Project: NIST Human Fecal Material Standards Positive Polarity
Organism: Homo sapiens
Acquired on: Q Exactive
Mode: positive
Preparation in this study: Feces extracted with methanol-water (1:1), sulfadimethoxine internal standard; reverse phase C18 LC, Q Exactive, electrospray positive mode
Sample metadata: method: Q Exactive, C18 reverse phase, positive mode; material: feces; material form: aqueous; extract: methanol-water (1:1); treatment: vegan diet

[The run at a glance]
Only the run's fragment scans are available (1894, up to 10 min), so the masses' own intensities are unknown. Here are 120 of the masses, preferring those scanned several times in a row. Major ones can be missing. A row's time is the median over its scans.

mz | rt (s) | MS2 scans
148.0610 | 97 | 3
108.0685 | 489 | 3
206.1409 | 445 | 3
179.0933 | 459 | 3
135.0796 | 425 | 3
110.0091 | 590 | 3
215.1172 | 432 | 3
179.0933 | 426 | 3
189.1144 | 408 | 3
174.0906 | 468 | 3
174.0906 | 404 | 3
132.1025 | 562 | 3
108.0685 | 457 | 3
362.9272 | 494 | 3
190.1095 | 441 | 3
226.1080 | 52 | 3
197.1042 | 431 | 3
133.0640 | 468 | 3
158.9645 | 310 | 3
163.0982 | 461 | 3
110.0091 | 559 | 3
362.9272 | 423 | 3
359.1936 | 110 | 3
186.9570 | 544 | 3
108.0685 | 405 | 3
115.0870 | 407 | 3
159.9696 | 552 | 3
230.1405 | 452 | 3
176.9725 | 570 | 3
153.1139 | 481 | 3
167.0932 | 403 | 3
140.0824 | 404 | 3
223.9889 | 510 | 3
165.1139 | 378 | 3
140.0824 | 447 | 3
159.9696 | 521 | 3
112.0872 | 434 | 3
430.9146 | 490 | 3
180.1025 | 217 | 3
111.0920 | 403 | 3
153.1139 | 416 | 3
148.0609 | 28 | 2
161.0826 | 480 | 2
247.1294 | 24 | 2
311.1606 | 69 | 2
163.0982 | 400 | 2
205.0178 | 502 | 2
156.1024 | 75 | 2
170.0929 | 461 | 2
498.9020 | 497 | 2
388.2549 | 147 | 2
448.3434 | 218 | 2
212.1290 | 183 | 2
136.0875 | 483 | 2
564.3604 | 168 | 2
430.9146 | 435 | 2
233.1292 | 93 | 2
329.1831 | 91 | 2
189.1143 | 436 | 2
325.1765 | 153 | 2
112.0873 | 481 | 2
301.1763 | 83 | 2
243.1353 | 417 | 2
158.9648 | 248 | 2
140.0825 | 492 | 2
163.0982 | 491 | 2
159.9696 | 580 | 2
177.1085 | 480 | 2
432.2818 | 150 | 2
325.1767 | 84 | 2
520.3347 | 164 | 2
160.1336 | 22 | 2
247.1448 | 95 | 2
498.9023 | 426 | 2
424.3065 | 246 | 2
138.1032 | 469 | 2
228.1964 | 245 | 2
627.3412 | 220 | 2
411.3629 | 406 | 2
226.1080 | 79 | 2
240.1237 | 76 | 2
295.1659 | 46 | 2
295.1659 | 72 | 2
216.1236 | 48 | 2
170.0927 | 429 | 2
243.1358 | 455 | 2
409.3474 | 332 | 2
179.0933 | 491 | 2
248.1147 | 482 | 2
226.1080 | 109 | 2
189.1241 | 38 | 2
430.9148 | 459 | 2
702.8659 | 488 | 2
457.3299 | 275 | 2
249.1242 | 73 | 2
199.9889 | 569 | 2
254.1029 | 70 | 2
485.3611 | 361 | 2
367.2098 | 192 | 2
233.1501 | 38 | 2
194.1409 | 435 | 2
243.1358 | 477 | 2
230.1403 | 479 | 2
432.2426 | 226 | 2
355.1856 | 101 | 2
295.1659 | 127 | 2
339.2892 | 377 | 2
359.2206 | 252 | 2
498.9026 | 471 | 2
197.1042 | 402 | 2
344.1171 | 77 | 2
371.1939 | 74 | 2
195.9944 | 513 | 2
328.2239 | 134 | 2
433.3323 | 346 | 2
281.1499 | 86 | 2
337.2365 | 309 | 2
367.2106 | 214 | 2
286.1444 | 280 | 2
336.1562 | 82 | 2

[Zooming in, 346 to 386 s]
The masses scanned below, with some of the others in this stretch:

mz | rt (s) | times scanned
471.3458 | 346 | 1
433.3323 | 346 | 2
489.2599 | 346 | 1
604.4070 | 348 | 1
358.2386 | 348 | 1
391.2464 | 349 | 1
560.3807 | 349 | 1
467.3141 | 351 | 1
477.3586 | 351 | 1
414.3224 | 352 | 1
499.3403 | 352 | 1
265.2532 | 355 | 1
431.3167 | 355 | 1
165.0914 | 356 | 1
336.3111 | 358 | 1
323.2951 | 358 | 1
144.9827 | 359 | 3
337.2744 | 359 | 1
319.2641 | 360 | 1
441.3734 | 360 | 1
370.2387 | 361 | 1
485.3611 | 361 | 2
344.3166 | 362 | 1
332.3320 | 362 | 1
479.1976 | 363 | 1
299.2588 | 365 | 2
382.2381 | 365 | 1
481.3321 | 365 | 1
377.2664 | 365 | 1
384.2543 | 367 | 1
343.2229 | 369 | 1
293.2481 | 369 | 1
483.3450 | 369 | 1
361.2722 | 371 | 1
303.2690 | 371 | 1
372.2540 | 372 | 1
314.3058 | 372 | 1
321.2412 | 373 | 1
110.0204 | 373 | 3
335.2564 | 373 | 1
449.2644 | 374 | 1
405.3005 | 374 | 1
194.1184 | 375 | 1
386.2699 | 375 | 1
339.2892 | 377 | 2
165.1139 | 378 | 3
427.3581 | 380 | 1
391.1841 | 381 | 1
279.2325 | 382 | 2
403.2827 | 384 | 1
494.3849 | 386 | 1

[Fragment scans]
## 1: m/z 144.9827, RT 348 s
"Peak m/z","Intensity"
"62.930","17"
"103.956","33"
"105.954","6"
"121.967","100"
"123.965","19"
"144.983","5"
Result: Reads as inorganic or metal-containing ion.

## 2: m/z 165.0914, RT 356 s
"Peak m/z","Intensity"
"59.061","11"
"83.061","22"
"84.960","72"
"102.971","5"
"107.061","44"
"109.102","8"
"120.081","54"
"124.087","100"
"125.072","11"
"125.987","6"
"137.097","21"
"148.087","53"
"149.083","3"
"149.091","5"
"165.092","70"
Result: Neutral losses: CO to 137.097. Fragments with one fitting formula: 148.087 C8H10N3+, 137.097 C9H13O+, 125.072 C6H9N2O+, 124.087 C6H10N3+, 120.081 C8H10N+, 109.102 C8H13+, 107.061 C6H7N2+, 59.061 C2H7N2+. Commonly read as 120.081 (phenylalanine immonium), though other structures fit. No confident formula. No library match.

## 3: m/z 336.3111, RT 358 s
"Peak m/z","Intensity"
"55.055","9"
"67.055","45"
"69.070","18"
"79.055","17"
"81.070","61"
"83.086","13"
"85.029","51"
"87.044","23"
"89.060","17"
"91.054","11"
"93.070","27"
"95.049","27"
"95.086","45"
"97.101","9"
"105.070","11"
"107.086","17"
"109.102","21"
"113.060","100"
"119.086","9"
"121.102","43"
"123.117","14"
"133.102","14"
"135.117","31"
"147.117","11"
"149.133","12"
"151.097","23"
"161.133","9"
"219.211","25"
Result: [M+NH4]+ of C18H38O4; a weak lead is Triethylene Glycol Monododecyl Ether, CCCCCCCCCCCCOCCOCCOCCO or something close to it.
Peak formulas, by exact mass: 55.055 C4H7+; 67.055 C5H7+; 69.070 C5H9+; 79.055 C6H7+; 81.070 C6H9+; 83.086 C6H11+; 85.029 C4H5O2+; 87.044 C4H7O2+; 91.054 C7H7+; 93.070 C7H9+; 95.049 C6H7O+; 95.086 C7H11+; 97.101 C7H13+; 105.070 C8H9+; 107.086 C8H11+; 109.102 C8H13+; 113.060 C6H9O2+; 119.086 C9H11+; 121.102 C9H13+; 123.117 C9H15+; 133.102 C10H13+; 135.117 C10H15+; 147.117 C11H15+; 149.133 C11H17+; 151.097 C6H15O4+; 161.133 C12H17+; 219.211 C16H27+
Structure candidates for C18H38O4 [M+NH4]+, most likely first: Triethylene Glycol Monododecyl Ether, CCCCCCCCCCCCOCCOCCOCCO 19%; none of these 81%

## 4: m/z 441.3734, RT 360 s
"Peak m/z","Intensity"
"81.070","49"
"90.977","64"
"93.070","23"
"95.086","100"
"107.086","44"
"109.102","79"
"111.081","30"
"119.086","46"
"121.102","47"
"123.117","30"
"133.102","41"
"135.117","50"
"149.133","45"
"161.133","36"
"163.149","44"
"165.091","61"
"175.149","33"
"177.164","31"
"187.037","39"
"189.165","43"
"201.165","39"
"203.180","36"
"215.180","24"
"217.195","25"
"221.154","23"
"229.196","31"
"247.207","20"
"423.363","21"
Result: Neutral losses: H2O to 423.363. Fragments with one fitting formula: 163.149 C12H19+, 161.133 C12H17+, 149.133 C11H17+, 135.117 C10H15+, 133.102 C10H13+, 123.117 C9H15+, 121.102 C9H13+, 119.086 C9H11+, 111.081 C7H11O+, 109.102 C8H13+, 107.086 C8H11+, 95.086 C7H11+, 93.070 C7H9+, 81.070 C6H9+. No confident formula. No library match.

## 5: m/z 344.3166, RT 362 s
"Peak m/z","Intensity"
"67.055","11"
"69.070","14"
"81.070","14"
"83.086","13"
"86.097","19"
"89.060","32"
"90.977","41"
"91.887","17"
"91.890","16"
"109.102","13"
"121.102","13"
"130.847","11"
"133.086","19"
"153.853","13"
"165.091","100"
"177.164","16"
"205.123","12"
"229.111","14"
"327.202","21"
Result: The ion is C20H42NO3+.

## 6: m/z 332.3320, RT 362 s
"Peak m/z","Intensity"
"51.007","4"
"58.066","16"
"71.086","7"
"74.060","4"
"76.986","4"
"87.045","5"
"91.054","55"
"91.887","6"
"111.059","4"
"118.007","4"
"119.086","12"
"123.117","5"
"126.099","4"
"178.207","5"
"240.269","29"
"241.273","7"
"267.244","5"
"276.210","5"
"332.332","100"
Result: [M]+ of C23H42N; a weak lead is Benzyl-dimethyl-tetradecylammonium, CCCCCCCCCCCCCC[N+](C)(C)Cc1ccccc1 or something close to it. Likely class: Benzene and substituted derivatives. This scan alone may not settle the call.
Peak formulas, by exact mass: 58.066 C3H8N+; 71.086 C5H11+; 91.054 C7H7+; 119.086 C9H11+; 123.117 C9H15+; 240.269 C16H34N+ (loss of C7H8); 332.332 C23H42N+ precursor
Structure candidates for C23H42N [M]+, most likely first: Benzyl-dimethyl-tetradecylammonium, CCCCCCCCCCCCCC[N+](C)(C)Cc1ccccc1 35%; none of these 65%

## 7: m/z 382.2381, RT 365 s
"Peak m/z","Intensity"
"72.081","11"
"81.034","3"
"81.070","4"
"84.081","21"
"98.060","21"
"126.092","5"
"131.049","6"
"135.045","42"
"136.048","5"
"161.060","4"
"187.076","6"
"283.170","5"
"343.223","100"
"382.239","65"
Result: Likely formula C24H31NO3 ([M+H]+, ion C24H32NO3+).

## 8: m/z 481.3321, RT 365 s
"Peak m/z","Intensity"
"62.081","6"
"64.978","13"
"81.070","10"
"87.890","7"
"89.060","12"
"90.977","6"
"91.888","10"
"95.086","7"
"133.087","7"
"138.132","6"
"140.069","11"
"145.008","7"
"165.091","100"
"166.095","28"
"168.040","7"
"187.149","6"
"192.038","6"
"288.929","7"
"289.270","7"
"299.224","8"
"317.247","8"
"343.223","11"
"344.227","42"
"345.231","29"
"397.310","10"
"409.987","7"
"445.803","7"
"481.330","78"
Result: Fragments with one fitting formula: 95.086 C7H11+, 89.060 C4H9O2+, 81.070 C6H9+. No confident formula. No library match.

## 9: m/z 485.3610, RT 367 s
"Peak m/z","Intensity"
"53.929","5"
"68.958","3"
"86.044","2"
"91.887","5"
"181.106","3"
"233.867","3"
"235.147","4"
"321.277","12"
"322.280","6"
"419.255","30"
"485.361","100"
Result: Best ion formula, uncertain: C29H50NaO4+. Another ion of the same compound would help confirm this.

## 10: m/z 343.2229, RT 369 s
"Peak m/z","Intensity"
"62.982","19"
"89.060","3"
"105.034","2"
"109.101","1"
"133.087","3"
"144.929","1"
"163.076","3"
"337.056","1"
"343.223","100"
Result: Fragments with one fitting formula: 133.087 C6H13O3+, 109.101 C8H13+, 89.060 C4H9O2+. Commonly read as 89.060 (polyethylene glycol unit), though other structures fit. No confident formula. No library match.

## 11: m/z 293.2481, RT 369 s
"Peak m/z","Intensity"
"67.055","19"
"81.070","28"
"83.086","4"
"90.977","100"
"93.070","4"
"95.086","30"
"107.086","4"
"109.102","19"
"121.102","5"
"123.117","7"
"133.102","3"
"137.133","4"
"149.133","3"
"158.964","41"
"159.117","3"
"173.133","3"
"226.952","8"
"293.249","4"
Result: The ion is C19H33O2+. Some main peaks are unassigned, so the spectrum may be mixed.

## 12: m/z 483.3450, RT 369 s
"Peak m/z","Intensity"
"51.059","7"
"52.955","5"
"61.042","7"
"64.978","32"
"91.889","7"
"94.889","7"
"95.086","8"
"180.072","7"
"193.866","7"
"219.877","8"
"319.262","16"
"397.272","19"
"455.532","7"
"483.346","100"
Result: Best ion formula, uncertain: C26H47N2O6+. This scan alone may not settle the call.

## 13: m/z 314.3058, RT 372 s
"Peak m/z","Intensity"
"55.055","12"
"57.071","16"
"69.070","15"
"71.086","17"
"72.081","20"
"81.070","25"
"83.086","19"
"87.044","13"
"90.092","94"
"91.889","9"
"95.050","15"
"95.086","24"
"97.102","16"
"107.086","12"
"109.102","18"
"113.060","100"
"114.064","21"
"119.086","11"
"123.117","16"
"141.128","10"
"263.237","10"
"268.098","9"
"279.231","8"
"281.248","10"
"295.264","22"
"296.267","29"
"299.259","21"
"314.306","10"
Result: Likely formula C19H39NO2 ([M+H]+, ion C19H40NO2+).
Peak formulas, by exact mass: 55.055 C4H7+; 57.071 C4H9+; 69.070 C5H9+; 71.086 C5H11+; 72.081 C4H10N+; 81.070 C6H9+; 83.086 C6H11+; 87.044 C4H7O2+; 90.092 C4H12NO+; 95.050 C6H7O+; 95.086 C7H11+; 97.102 C7H13+; 107.086 C8H11+; 109.102 C8H13+; 113.060 C6H9O2+; 119.086 C9H11+; 123.117 C9H15+; 141.128 C9H17O+; 314.306 C19H40NO2+ precursor

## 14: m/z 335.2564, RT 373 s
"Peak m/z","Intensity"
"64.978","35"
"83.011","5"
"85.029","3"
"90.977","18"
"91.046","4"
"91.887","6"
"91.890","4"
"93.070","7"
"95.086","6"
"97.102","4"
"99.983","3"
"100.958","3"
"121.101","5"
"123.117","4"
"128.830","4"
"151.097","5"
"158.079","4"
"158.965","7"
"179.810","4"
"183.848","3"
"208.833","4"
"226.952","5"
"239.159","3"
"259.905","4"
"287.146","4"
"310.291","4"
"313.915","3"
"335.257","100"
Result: Best ion formula, uncertain: C19H36NaO3+. This scan alone may not settle the call.

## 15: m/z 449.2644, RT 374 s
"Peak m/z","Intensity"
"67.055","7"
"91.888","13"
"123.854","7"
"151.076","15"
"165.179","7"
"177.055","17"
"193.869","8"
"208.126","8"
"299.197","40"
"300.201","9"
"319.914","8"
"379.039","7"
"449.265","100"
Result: Fragments with one fitting formula: 151.076 C9H11O2+, 67.055 C5H7+. No confident formula. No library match.

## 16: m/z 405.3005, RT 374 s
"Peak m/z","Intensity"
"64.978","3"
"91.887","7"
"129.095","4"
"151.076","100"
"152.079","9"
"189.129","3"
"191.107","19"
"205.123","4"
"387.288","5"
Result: Likely 11'-Carboxy-gamma-chromanol, Cc1c(O)cc2c(c1C)OC(C)(CCCC(C)CCCC(C)CCC(=O)O)CC2 or a close isomer (C25H40O4, [M+H]+).
Peak formulas, by exact mass: 151.076 C9H11O2+; 191.107 C12H15O2+

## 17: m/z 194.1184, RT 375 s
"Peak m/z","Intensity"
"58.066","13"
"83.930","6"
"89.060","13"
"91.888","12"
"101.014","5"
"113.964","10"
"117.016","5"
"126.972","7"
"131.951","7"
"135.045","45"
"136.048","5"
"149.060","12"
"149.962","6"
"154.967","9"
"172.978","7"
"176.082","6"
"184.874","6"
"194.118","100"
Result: The ion is C11H16NO2+. This scan alone may not settle the call.

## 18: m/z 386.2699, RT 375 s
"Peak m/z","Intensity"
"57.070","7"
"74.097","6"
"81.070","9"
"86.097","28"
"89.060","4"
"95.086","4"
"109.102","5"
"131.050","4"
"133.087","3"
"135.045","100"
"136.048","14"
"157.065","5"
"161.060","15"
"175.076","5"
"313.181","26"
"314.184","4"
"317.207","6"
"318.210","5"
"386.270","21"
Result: [M+H]+ of C24H35NO3; a weak lead is CC(C)CNC(=O)C=CCCCCCCCCC=Cc1ccc2c(c1)OCO2 or something close to it.
Peak formulas, by exact mass: 57.070 C4H9+; 74.097 C4H12N+; 81.070 C6H9+; 86.097 C5H12N+; 109.102 C8H13+; 135.045 C8H7O2+; 157.065 C11H9O+; 161.060 C10H9O2+; 175.076 C11H11O2+; 313.181 C20H25O3+ (loss of C4H11N); 386.270 C24H36NO3+ precursor

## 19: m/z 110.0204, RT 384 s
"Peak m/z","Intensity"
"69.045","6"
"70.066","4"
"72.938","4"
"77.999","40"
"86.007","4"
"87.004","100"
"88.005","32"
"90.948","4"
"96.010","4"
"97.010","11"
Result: Reads as inorganic or metal-containing ion.

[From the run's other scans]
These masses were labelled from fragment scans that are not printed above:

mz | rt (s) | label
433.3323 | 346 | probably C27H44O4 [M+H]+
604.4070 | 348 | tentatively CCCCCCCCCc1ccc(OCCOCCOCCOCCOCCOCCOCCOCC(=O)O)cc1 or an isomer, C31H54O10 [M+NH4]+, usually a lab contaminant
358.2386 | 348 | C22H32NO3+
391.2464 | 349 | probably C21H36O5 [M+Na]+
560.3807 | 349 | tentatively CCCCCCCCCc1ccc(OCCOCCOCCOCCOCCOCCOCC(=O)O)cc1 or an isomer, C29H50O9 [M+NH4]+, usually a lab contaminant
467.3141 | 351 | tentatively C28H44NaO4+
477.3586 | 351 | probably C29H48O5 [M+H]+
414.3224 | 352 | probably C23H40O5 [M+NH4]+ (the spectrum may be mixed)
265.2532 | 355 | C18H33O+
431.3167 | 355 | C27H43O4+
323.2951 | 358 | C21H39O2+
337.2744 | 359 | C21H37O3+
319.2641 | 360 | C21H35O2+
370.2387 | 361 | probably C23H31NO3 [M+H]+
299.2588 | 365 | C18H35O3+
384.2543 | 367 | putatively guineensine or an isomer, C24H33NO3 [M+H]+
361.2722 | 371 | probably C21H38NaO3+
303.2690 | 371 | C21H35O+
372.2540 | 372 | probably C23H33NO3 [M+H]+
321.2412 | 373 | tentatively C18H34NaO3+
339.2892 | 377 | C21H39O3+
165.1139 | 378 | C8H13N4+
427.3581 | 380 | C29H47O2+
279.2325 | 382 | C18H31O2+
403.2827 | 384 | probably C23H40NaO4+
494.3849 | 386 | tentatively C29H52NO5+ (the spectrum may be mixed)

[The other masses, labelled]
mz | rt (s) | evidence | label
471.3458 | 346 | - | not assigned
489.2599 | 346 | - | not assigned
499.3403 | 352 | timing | probably [M+Na]+ of the molecule that gives 477.3586 (C29H48O5)
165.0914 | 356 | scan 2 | not assigned
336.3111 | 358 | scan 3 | tentatively Triethylene Glycol Monododecyl Ether or an isomer, C18H38O4 [M+NH4]+, usually a lab contaminant
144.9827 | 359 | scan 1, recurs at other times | probably an inorganic or metal-containing ion (perhaps background, or a peak's tail)
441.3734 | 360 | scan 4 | not assigned
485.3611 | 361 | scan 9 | tentatively C29H50NaO4+
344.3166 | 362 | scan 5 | probably C20H42NO3+
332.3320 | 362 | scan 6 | tentatively Benzyl-dimethyl-tetradecylammonium or an isomer, C23H42N [M]+, usually a lab contaminant
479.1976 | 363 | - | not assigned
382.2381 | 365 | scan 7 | probably C24H31NO3 [M+H]+
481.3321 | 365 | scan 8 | not assigned
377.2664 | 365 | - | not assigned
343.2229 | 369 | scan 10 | not assigned
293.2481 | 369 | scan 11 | probably C19H33O2+ (the spectrum may be mixed)
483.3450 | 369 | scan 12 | tentatively C26H47N2O6+
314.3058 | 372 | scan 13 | probably C19H39NO2 [M+H]+
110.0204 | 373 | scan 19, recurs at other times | probably an inorganic or metal-containing ion (perhaps background, or a peak's tail)
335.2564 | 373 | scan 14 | tentatively C19H36NaO3+
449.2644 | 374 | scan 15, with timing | probably [M+2Na-H]+ of the molecule that gives 405.3005 (likely 11'-Carboxy-gamma-chromanol or an isomer)
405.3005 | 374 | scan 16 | likely 11'-Carboxy-gamma-chromanol or an isomer, C25H40O4 [M+H]+
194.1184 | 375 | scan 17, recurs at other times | probably C11H16NO2+ (perhaps background, or a peak's tail)
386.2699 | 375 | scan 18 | tentatively CC(C)CNC(=O)C=CCCCCCCCCC=Cc1ccc2c(c1)OCO2 or an isomer, C24H35NO3 [M+H]+
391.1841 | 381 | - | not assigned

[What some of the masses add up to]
- At 351 s, 2 masses probably come from one molecule, C29H48O5: 477.3586 [M+H]+ and 499.3403 [M+Na]+.
- At 374 s, 2 masses probably come from one molecule, likely 11'-Carboxy-gamma-chromanol or an isomer (C25H40O4): 405.3005 [M+H]+ and 449.2644 [M+2Na-H]+.